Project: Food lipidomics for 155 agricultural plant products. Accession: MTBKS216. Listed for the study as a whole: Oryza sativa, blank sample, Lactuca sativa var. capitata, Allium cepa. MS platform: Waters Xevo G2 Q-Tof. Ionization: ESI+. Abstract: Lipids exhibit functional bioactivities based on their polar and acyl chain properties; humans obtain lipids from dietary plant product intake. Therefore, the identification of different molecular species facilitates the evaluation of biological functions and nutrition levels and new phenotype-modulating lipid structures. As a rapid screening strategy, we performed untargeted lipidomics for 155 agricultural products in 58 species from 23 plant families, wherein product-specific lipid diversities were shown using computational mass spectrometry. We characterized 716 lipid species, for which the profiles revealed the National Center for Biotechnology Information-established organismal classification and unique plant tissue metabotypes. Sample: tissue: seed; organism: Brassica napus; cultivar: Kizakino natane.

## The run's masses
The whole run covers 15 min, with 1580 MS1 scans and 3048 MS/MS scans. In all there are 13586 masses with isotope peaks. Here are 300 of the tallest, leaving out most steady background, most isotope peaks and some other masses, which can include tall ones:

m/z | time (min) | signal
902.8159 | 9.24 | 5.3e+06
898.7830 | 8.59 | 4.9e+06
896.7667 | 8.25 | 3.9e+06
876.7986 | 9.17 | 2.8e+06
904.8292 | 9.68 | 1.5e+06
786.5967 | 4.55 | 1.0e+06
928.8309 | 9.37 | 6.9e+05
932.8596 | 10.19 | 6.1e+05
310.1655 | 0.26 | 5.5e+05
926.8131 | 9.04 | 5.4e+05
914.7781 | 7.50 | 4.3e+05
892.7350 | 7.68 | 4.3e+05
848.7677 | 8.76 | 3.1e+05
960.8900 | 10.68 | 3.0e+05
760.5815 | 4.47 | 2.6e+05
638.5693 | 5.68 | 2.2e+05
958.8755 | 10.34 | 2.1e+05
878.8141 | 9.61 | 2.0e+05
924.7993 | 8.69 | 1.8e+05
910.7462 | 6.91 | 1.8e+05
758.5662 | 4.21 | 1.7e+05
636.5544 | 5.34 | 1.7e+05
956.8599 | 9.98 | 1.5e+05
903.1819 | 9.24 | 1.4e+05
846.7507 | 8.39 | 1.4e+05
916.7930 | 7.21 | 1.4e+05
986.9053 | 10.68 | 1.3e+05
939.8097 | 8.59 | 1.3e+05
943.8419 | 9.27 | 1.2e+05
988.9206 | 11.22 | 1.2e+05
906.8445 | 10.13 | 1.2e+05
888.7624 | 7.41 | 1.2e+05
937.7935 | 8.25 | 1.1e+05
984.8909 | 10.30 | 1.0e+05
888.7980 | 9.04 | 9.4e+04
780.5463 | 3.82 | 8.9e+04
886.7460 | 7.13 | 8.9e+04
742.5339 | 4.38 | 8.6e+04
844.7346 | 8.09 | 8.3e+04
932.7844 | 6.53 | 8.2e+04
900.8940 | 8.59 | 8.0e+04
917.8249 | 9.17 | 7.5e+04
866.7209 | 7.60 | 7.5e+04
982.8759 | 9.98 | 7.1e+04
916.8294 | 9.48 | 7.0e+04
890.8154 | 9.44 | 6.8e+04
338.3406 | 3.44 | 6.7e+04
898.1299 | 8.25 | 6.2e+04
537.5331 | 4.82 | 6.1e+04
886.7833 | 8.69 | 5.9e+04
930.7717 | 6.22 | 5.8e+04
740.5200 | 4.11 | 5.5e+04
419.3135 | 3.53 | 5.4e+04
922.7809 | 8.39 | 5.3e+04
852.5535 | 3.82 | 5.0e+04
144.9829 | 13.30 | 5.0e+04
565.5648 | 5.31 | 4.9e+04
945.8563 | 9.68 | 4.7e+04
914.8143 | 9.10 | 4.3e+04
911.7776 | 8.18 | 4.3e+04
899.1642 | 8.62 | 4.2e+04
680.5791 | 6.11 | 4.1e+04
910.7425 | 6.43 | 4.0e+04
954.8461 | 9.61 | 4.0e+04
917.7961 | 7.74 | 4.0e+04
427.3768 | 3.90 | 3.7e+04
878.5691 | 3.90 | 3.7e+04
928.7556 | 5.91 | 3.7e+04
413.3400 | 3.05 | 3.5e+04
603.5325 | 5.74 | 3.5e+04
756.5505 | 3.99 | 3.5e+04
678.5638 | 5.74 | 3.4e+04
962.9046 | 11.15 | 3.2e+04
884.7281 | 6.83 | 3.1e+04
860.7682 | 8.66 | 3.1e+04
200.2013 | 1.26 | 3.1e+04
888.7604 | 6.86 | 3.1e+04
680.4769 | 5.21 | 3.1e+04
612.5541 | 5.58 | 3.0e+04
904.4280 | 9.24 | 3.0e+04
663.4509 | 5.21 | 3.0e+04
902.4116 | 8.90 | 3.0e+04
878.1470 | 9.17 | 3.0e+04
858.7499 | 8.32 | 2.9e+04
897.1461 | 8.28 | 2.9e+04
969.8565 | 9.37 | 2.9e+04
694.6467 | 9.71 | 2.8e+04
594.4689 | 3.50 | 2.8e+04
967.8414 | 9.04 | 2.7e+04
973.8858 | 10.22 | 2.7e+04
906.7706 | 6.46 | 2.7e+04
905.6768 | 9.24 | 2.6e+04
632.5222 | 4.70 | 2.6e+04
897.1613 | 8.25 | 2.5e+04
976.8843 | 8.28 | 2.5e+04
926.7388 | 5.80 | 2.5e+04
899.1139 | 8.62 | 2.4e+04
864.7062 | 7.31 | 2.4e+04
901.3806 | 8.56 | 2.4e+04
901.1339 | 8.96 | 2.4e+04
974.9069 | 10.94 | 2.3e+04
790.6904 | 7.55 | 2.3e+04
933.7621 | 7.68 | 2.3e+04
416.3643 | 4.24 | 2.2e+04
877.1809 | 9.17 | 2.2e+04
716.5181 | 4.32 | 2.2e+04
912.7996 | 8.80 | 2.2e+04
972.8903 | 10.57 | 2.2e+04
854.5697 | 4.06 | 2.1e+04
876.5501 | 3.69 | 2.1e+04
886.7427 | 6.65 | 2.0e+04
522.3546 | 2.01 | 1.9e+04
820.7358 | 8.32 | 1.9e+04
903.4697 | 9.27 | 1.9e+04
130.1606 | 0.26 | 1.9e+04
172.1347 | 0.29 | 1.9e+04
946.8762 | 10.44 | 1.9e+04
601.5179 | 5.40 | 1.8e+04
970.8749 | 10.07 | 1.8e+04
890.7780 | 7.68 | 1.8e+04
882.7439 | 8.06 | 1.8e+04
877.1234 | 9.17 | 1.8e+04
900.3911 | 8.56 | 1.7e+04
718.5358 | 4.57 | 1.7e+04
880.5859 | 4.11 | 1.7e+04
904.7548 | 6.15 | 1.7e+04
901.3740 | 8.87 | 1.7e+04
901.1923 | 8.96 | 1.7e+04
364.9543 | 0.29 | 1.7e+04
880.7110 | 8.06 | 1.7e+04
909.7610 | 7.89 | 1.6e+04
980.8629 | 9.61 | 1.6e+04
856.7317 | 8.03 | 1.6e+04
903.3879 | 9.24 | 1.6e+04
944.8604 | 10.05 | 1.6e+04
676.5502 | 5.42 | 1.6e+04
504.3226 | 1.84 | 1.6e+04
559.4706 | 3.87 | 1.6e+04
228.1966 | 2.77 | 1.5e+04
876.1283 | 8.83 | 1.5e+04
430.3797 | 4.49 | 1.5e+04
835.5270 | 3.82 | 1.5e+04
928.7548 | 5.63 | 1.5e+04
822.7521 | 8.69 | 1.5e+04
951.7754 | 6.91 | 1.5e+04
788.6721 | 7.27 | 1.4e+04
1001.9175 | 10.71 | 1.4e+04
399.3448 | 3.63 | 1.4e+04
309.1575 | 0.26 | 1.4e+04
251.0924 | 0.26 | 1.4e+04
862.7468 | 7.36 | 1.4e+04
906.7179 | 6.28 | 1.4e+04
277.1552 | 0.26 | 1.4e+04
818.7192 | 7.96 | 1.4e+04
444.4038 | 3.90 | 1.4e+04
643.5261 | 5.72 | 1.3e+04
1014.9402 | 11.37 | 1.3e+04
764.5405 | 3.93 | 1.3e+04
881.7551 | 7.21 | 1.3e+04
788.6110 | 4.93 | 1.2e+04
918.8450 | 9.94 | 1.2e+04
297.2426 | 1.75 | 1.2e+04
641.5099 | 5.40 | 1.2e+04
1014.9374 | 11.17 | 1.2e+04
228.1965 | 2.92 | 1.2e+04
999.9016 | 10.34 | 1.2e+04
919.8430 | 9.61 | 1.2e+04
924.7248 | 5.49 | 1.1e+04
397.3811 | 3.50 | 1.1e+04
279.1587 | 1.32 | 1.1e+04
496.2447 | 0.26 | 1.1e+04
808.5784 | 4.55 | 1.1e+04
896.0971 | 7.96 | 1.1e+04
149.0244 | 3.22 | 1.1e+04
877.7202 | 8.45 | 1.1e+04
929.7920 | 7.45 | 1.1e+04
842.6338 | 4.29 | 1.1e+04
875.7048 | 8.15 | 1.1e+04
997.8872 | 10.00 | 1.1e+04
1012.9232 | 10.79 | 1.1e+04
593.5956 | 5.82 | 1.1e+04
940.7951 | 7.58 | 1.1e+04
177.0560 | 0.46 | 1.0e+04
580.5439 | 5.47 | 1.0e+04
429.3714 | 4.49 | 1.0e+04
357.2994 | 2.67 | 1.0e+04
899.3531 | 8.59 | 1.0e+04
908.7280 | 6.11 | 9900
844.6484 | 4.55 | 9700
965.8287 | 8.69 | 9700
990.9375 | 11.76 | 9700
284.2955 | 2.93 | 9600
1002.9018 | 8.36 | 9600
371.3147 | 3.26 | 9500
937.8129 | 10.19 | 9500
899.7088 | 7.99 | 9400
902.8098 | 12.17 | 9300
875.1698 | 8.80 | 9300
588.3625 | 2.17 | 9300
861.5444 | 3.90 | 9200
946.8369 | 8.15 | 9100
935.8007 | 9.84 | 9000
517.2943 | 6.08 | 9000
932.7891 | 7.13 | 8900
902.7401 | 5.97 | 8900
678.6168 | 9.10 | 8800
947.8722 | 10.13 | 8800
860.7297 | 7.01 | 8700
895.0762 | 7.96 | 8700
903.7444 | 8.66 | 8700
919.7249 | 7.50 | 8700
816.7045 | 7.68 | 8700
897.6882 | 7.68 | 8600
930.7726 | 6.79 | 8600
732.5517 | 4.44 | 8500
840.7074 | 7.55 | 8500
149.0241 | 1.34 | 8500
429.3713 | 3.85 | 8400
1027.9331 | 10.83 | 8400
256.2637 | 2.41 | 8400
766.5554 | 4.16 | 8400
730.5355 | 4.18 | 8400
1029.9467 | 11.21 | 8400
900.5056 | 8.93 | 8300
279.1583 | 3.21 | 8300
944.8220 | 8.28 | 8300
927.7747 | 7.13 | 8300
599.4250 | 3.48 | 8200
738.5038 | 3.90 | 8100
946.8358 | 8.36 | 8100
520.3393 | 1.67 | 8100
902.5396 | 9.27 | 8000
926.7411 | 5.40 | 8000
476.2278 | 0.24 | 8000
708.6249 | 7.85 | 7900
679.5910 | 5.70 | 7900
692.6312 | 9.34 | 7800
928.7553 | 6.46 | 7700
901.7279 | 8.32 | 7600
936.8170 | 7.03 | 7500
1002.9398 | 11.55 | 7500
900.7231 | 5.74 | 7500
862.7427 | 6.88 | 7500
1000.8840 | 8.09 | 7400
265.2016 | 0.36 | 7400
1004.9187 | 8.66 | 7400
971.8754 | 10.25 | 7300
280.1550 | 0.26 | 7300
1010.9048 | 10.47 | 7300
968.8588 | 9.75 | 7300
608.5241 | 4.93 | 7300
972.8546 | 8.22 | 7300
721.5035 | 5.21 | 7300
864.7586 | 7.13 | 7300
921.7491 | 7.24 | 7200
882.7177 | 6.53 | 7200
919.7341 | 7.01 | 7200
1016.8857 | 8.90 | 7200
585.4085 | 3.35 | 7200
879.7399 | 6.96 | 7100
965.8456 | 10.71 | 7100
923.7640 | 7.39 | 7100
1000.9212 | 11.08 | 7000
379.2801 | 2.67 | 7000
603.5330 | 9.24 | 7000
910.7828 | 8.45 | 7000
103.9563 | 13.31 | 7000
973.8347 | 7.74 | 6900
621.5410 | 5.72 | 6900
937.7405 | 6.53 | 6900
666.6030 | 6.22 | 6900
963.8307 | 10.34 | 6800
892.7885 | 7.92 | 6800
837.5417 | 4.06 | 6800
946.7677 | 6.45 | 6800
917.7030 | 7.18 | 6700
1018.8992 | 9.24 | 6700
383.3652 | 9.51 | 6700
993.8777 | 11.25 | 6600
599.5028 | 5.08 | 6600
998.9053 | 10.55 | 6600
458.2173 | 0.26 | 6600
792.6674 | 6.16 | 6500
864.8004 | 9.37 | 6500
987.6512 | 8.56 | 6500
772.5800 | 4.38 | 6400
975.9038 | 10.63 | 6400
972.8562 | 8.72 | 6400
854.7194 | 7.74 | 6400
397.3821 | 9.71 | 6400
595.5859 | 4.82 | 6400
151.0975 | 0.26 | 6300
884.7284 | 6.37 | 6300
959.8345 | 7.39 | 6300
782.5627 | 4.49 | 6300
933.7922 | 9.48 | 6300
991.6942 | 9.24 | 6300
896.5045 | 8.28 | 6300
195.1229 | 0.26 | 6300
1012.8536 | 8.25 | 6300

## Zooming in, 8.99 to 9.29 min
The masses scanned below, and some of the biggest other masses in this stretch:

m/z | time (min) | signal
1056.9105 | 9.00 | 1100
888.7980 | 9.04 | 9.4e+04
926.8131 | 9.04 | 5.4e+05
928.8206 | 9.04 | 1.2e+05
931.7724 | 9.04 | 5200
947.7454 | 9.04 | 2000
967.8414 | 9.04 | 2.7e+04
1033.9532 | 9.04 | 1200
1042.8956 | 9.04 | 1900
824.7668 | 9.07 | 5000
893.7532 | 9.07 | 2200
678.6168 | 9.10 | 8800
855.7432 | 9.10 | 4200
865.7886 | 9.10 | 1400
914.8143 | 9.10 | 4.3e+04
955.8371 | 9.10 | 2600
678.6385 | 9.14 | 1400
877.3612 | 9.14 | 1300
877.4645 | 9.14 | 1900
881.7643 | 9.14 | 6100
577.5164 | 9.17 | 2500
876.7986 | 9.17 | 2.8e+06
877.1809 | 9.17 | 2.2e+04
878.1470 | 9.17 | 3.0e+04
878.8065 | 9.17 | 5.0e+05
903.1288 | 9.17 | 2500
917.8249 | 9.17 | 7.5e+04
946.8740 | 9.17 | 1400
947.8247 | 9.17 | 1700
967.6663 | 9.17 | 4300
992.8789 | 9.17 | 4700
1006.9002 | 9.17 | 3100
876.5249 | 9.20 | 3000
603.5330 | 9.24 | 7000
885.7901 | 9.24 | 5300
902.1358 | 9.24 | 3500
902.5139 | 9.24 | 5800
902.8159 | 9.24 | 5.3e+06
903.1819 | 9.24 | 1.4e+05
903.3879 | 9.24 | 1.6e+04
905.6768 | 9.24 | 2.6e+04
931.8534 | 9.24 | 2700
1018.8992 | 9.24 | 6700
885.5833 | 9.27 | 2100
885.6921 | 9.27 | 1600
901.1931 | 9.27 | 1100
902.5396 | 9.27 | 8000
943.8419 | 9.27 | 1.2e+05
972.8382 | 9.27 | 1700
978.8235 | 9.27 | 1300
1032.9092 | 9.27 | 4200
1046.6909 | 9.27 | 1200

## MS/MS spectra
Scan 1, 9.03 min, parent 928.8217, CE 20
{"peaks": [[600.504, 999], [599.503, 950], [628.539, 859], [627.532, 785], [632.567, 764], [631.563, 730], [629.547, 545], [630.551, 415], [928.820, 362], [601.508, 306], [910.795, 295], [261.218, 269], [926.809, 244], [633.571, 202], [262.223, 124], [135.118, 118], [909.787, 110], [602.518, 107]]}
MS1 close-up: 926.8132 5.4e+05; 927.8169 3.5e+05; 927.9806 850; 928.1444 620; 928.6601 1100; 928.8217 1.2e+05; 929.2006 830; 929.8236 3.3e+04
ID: The ion is C59H108NO6+. Class: Glycerolipids. What was isolated is the M+2 isotope of that ion.

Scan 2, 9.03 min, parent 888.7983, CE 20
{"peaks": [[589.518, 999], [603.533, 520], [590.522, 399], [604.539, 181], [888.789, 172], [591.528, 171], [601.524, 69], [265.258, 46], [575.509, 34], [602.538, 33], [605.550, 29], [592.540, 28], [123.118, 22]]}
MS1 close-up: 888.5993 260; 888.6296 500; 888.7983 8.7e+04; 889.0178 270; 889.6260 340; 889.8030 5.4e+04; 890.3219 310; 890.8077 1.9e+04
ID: triacylglycerol; TG 53:3; C56H102O6; [M+NH4]+.
Assigned peaks:
603.533 C39H71O4+
589.518 C38H69O4+

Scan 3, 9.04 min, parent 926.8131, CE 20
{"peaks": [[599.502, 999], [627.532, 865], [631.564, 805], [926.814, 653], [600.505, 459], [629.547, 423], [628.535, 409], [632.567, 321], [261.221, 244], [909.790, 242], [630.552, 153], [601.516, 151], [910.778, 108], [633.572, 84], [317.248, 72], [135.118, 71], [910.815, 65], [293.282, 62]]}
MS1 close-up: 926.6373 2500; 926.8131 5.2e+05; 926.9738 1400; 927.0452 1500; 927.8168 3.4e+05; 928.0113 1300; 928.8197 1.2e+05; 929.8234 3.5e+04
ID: triacylglycerol; TG 56:5; C59H104O6; [M+NH4]+. Only the total of carbons and double bonds is known.
Assigned peaks:
926.814 C59H108NO6+ (precursor)
909.790 C59H105O6+ (loss of NH3)
631.564 C41H75O4+
629.547 C41H73O4+
627.532 C41H71O4+
601.516 C39H69O4+
599.502 C39H67O4+
317.248 C21H33O2+
261.221 C18H29O+

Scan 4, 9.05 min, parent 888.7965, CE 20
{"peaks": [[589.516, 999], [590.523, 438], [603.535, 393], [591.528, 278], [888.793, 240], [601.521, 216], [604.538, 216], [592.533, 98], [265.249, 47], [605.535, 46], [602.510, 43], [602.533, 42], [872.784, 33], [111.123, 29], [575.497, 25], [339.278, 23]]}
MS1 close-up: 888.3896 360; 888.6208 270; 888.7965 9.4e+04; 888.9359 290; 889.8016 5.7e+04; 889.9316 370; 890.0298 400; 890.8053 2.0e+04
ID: [M+NH4]+ of TG 53:3, C56H102O6 (rule-based lipid annotation).
Assigned peaks:
888.793 C56H106NO6+ (precursor)
603.535 C39H71O4+
602.533 C35H72NO6+
601.521 C39H69O4+
589.516 C38H69O4+

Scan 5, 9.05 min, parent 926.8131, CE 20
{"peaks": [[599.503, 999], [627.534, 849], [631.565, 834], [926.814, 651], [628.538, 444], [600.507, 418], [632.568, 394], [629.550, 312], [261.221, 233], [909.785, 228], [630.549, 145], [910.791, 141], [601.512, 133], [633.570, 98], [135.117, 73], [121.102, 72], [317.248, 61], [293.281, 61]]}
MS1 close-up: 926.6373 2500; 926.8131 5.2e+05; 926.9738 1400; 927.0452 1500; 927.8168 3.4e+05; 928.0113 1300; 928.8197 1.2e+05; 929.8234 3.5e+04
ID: [M+NH4]+ of TG 56:5, C59H104O6 (rule-based lipid annotation).
Assigned peaks:
926.814 C59H108NO6+ (precursor)
910.791 C58H104NO6+ (loss of CH4)
631.565 C41H75O4+
630.549 C40H72NO4+
629.550 C41H73O4+
627.534 C41H71O4+
599.503 C39H67O4+
317.248 C21H33O2+
261.221 C18H29O+
135.117 C10H15+
121.102 C9H13+

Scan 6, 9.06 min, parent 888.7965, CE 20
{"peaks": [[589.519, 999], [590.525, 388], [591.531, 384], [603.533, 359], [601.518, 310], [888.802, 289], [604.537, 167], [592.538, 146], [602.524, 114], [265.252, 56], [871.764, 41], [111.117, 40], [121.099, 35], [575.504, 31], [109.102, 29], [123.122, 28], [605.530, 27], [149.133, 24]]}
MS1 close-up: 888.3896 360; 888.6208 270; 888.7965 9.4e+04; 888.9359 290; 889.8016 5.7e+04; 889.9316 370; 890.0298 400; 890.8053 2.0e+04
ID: [M+NH4]+ of TG 53:3, C56H102O6 (rule-based lipid annotation).
Assigned peaks:
888.802 C56H106NO6+ (precursor)
603.533 C39H71O4+
601.518 C39H69O4+
591.531 C38H71O4+
589.519 C38H69O4+
265.252 C18H33O+

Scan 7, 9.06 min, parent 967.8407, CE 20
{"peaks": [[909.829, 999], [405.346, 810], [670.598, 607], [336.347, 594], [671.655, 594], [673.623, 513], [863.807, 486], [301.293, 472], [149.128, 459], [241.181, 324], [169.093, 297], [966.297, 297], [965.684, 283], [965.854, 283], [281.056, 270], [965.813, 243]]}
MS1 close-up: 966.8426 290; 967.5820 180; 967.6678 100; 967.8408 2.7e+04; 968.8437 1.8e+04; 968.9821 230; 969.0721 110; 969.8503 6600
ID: The ion is C61H111N2O6+. This ion alone may not settle the call.
Assigned peaks:
909.829 C60H109O5+ (loss of CH2N2O)
863.807 C55H107O6+
673.623 C43H81N2O3+
671.655 C42H87O5+
670.598 C40H80NO6+
405.346 C25H45N2O2+
241.181 C14H25O3+
149.128 C6H17N2O2+

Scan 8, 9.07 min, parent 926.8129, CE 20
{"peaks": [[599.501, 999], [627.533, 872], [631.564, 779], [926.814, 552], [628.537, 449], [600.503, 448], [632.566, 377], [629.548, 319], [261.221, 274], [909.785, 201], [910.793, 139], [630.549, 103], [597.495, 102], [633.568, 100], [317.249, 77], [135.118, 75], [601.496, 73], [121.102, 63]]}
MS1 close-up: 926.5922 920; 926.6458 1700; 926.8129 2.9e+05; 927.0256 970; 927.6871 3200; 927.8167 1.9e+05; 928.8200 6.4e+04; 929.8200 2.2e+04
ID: triacylglycerol; TG 56:5; C59H104O6; [M+NH4]+. Only the total of carbons and double bonds is known.
Assigned peaks:
926.814 C59H108NO6+ (precursor)
910.793 C59H106O6+•
631.564 C41H75O4+
629.548 C41H73O4+
627.533 C41H71O4+
599.501 C39H67O4+
317.249 C21H33O2+
261.221 C18H29O+
121.102 C9H13+

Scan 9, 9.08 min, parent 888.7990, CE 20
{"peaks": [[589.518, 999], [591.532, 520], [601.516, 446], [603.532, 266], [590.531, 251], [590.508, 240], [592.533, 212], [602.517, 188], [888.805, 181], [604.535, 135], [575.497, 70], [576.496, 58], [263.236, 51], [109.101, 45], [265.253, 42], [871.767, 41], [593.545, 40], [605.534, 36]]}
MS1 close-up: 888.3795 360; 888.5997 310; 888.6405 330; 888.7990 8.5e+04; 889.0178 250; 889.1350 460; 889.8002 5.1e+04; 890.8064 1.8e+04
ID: The ion is C56H106NO6+. Class: Glycerolipids.
Assigned peaks:
888.805 C56H106NO6+ (precursor)
603.532 C39H71O4+
601.516 C39H69O4+
592.533 C37H70NO4+
591.532 C38H71O4+
589.518 C38H69O4+
576.496 C36H66NO4+
265.253 C18H33O+
263.236 C18H31O+
109.101 C8H13+

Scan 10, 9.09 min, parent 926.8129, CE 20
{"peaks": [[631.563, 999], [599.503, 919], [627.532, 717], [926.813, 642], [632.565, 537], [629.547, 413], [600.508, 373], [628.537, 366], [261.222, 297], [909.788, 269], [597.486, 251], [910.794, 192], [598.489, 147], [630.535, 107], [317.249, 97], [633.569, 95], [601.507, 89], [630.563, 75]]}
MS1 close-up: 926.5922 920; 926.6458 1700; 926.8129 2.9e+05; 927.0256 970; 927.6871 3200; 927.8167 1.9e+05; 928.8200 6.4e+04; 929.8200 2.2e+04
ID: The ion is C59H108NO6+. Class: Glycerolipids.
Assigned peaks:
926.813 C59H108NO6+ (precursor)
910.794 C59H106O6+•
909.788 C59H105O6+ (loss of NH3)
632.565 C40H74NO4+
631.563 C41H75O4+
629.547 C41H73O4+
627.532 C41H71O4+
599.503 C39H67O4+
597.486 C39H65O4+
317.249 C21H33O2+
261.222 C18H29O+

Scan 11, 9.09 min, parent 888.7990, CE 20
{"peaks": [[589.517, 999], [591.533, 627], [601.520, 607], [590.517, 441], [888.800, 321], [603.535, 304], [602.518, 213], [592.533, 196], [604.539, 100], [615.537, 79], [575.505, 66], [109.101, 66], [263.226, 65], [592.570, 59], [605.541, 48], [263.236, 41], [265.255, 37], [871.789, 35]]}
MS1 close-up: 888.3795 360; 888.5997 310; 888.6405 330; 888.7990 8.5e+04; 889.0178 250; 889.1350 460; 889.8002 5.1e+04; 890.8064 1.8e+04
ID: The ion is C56H106NO6+. Class: Glycerolipids.
Assigned peaks:
888.800 C56H106NO6+ (precursor)
615.537 C40H71O4+
603.535 C39H71O4+
602.518 C38H68NO4+
601.520 C39H69O4+
592.533 C37H70NO4+
591.533 C38H71O4+
590.517 C37H68NO4+
589.517 C38H69O4+
575.505 C37H67O4+
263.236 C18H31O+
109.101 C8H13+

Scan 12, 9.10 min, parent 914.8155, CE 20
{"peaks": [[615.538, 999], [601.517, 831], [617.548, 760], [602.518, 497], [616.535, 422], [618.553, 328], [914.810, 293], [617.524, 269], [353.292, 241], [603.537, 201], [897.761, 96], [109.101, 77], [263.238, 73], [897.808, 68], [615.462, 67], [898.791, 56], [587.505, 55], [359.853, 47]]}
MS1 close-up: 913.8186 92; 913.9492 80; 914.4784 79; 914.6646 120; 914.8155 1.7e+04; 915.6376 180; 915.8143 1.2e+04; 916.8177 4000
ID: The ion is C58H108NO6+. Class: Glycerolipids.
Assigned peaks:
914.810 C58H108NO6+ (precursor)
898.791 C57H104NO6+ (loss of CH4)
617.548 C40H73O4+
615.538 C40H71O4+
603.537 C39H71O4+
602.518 C38H68NO4+
601.517 C39H69O4+
587.505 C38H67O4+
263.238 C18H31O+
109.101 C8H13+

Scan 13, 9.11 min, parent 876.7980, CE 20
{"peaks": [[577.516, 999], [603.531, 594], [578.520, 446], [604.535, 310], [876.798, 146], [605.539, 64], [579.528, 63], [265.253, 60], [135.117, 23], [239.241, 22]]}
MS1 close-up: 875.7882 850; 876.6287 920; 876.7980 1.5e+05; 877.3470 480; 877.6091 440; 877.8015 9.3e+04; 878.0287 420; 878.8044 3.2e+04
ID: Lipid: TG 52:2 (C55H102O6, [M+NH4]+). Only the total of carbons and double bonds is known.
Assigned peaks:
876.798 C55H106NO6+ (precursor)
577.516 C37H69O4+
265.253 C18H33O+

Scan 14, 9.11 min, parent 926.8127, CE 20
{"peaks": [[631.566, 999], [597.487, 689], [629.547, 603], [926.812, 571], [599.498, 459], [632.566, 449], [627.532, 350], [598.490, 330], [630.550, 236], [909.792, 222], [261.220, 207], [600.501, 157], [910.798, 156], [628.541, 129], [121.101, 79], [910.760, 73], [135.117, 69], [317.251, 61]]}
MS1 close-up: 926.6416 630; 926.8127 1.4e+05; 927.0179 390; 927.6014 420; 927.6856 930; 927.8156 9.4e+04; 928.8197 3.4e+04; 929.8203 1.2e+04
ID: Level 3: TG 56:5 | C59H104O6 | [M+NH4]+.
Assigned peaks:
926.812 C59H108NO6+ (precursor)
910.798 C59H106O6+•
909.792 C59H105O6+ (loss of NH3)
631.566 C41H75O4+
629.547 C41H73O4+
628.541 C41H72O4+•
627.532 C41H71O4+
597.487 C39H65O4+
261.220 C18H29O+
135.117 C10H15+
121.101 C9H13+

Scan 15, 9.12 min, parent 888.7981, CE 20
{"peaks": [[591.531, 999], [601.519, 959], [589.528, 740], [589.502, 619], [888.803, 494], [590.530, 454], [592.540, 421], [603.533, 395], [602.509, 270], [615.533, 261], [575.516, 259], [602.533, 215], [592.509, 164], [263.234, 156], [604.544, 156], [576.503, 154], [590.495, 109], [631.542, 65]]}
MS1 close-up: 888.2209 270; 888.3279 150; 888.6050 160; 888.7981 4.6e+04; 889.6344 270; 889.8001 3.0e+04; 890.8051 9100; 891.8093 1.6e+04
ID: The ion is C56H106NO6+. Class: Glycerolipids.
Assigned peaks:
888.803 C56H106NO6+ (precursor)
615.533 C40H71O4+
604.544 C39H72O4+•
603.533 C39H71O4+
602.533 C35H72NO6+
601.519 C39H69O4+
592.509 C37H68O5+•
591.531 C38H71O4+
590.530 C38H70O4+•

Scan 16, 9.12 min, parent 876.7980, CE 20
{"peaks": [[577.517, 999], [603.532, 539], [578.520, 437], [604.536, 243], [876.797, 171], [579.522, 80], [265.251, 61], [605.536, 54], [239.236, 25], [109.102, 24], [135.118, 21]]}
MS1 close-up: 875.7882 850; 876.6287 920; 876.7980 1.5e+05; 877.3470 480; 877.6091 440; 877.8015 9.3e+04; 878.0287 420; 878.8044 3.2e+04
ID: Level 3: TG 52:2 | C55H102O6 | [M+NH4]+.
Assigned peaks:
876.797 C55H106NO6+ (precursor)
603.532 C39H71O4+
577.517 C37H69O4+
265.251 C18H33O+

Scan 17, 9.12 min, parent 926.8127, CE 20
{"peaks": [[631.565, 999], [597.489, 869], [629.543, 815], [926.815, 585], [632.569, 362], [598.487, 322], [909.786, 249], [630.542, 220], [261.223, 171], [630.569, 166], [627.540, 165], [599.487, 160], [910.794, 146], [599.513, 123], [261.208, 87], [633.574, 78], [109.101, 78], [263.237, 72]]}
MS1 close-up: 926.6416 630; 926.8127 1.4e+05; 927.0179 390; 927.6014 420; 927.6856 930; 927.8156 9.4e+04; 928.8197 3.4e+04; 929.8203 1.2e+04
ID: Likely formula C59H104O6 ([M+NH4]+, ion C59H108NO6+). Class: Glycerolipids.
Assigned peaks:
926.815 C59H108NO6+ (precursor)
910.794 C59H106O6+•
909.786 C59H105O6+ (loss of NH3)
631.565 C41H75O4+
630.569 C37H76NO6+
599.487 C38H65NO4+•
597.489 C39H65O4+
263.237 C18H31O+
261.208 C14H29O4+
109.101 C8H13+

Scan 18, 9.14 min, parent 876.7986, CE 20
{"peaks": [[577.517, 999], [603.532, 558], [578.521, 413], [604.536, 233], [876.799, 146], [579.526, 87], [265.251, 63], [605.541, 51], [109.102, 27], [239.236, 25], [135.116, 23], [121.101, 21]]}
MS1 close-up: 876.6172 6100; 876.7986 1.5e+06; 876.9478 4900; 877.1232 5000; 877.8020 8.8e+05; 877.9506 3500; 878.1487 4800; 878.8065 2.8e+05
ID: triacylglycerol; TG 52:2; C55H102O6; [M+NH4]+. Sum composition; the individual chains are not resolved.
Assigned peaks:
876.799 C55H106NO6+ (precursor)
603.532 C39H71O4+
577.517 C37H69O4+
265.251 C18H33O+

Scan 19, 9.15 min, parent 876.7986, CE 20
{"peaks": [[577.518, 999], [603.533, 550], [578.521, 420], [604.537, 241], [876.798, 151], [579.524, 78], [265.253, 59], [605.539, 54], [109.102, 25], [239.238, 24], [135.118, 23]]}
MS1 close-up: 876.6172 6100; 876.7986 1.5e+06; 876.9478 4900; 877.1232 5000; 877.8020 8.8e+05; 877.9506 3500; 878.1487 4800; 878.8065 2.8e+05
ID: [M+NH4]+ of TG 52:2, C55H102O6 (rule-based lipid annotation).
Assigned peaks:
876.798 C55H106NO6+ (precursor)
603.533 C39H71O4+
577.518 C37H69O4+
265.253 C18H33O+

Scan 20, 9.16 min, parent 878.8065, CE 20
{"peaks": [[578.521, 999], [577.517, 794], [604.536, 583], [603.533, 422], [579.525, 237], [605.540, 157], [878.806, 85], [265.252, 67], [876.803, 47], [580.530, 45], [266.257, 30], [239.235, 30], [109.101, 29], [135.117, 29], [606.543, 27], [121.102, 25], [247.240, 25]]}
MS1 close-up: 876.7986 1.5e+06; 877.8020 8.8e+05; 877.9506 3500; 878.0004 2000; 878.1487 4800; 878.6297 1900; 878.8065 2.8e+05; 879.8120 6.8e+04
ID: The ion is C55H106NO6+. What was isolated is the M+2 isotope of that ion.

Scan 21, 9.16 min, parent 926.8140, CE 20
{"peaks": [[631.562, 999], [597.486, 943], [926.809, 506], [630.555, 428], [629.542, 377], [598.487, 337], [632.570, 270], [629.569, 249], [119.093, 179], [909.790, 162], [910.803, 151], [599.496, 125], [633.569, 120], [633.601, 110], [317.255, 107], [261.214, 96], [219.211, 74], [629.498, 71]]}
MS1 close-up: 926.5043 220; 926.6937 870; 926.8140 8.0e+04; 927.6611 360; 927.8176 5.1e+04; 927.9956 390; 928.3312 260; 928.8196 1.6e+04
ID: Precursor ion composition C59H108NO6+; no structure assigned.
Assigned peaks:
926.809 C59H108NO6+ (precursor)
910.803 C59H106O6+•
909.790 C59H105O6+ (loss of NH3)
633.601 C45H77O+
631.562 C41H75O4+
630.555 C41H74O4+•
629.569 C38H77O6+
597.486 C39H65O4+
219.211 C16H27+

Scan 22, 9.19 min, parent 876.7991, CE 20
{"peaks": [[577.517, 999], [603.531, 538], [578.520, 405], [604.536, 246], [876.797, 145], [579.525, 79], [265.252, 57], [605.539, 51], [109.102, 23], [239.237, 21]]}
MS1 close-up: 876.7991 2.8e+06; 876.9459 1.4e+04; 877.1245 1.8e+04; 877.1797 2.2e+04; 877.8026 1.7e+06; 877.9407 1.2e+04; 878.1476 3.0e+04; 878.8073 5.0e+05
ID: [M+NH4]+ of TG 52:2, C55H102O6 (rule-based lipid annotation).
Assigned peaks:
876.797 C55H106NO6+ (precursor)
603.531 C39H71O4+
577.517 C37H69O4+
265.252 C18H33O+

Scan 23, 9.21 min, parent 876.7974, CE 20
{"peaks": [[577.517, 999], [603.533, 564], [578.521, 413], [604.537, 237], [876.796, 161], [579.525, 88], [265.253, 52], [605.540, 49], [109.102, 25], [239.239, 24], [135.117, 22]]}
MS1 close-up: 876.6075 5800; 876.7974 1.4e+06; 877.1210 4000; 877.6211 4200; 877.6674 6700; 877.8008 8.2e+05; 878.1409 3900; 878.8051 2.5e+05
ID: [M+NH4]+ of TG 52:2, C55H102O6 (rule-based lipid annotation). Only the total of carbons and double bonds is known.
Assigned peaks:
876.796 C55H106NO6+ (precursor)
603.533 C39H71O4+
577.517 C37H69O4+
265.253 C18H33O+

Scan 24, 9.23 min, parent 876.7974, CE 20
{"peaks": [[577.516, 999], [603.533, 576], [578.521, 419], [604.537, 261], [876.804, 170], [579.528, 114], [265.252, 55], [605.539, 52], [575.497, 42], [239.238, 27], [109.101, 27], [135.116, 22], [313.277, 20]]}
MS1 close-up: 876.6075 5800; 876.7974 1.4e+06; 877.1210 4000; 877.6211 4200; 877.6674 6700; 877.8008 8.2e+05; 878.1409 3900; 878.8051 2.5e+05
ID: [M+NH4]+ of TG 52:2, C55H102O6 (rule-based lipid annotation). Sum composition; the individual chains are not resolved.
Assigned peaks:
876.804 C55H106NO6+ (precursor)
603.533 C39H71O4+
577.516 C37H69O4+
265.252 C18H33O+

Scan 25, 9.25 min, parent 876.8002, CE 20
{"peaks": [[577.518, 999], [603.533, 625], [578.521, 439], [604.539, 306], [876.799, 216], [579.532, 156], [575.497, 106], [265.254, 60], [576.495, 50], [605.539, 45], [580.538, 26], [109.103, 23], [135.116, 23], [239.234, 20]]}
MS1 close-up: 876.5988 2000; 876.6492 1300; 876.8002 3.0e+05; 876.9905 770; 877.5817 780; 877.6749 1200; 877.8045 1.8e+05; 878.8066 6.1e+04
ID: [M+NH4]+ of TG 52:2, C55H102O6 (rule-based lipid annotation).
Assigned peaks:
876.799 C55H106NO6+ (precursor)
603.533 C39H71O4+
579.532 C37H71O4+
577.518 C37H69O4+
265.254 C18H33O+

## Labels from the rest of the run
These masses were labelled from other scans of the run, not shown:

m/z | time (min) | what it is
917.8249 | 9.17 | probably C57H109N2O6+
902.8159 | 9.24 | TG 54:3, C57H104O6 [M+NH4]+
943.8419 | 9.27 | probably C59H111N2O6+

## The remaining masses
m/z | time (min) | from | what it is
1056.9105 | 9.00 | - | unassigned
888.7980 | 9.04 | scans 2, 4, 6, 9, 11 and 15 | TG 53:3, C56H102O6 [M+NH4]+
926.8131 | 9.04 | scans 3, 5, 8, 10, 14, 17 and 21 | TG 56:5, C59H104O6 [M+NH4]+
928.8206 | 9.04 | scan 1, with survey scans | probably an isotope peak of 926.8131
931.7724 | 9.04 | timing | probably [M+Na]+ of the molecule that gives 926.8131 (TG 56:5)
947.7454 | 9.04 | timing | probably [M+K]+ of the molecule that gives 926.8131 (TG 56:5)
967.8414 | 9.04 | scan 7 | probably C61H111N2O6+
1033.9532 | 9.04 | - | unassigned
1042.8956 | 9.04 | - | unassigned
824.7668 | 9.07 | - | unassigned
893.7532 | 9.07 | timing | probably [M+Na]+ of the molecule that gives 888.7980 (TG 53:3)
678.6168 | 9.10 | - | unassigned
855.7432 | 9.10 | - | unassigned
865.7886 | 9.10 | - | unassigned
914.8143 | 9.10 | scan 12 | C58H108NO6+
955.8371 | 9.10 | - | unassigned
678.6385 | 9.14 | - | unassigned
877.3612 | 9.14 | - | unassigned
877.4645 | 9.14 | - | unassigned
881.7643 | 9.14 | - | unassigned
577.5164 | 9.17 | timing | probably an in-source fragment of the molecule that gives 876.7986 (TG 52:2)
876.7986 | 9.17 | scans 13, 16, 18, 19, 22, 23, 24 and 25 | TG 52:2, C55H102O6 [M+NH4]+
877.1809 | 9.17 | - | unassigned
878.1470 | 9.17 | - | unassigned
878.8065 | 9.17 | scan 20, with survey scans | probably an isotope peak of 876.7986
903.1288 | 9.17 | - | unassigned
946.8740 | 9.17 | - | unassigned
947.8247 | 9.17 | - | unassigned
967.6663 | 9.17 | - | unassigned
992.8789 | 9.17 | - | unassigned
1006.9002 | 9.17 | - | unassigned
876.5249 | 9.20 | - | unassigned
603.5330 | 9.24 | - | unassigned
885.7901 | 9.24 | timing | probably [M+H]+ of the molecule that gives 902.8159 (TG 54:3)
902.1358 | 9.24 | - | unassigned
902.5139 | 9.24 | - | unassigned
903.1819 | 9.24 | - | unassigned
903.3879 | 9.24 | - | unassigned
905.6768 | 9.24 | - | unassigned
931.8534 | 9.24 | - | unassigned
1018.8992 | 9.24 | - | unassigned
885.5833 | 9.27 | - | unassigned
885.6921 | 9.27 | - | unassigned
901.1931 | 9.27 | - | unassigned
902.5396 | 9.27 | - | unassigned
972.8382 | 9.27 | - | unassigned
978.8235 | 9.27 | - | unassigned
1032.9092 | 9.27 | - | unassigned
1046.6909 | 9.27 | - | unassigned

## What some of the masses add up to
- At 9.04 min, 3 masses probably come from one molecule, TG 56:5 (C59H104O6): 926.8131 [M+NH4]+, 931.7724 [M+Na]+ and 947.7454 [M+K]+.
- At 9.04 min, 2 masses probably come from one molecule, TG 53:3 (C56H102O6): 888.7980 [M+NH4]+ and 893.7532 [M+Na]+.
- At 9.17 min, 2 masses probably come from one molecule, TG 52:2 (C55H102O6): 876.7986 [M+NH4]+ and 577.5164 fragment.
- At 9.24 min, 2 masses probably come from one molecule, TG 54:3 (C57H104O6): 902.8159 [M+NH4]+ and 885.7901 [M+H]+.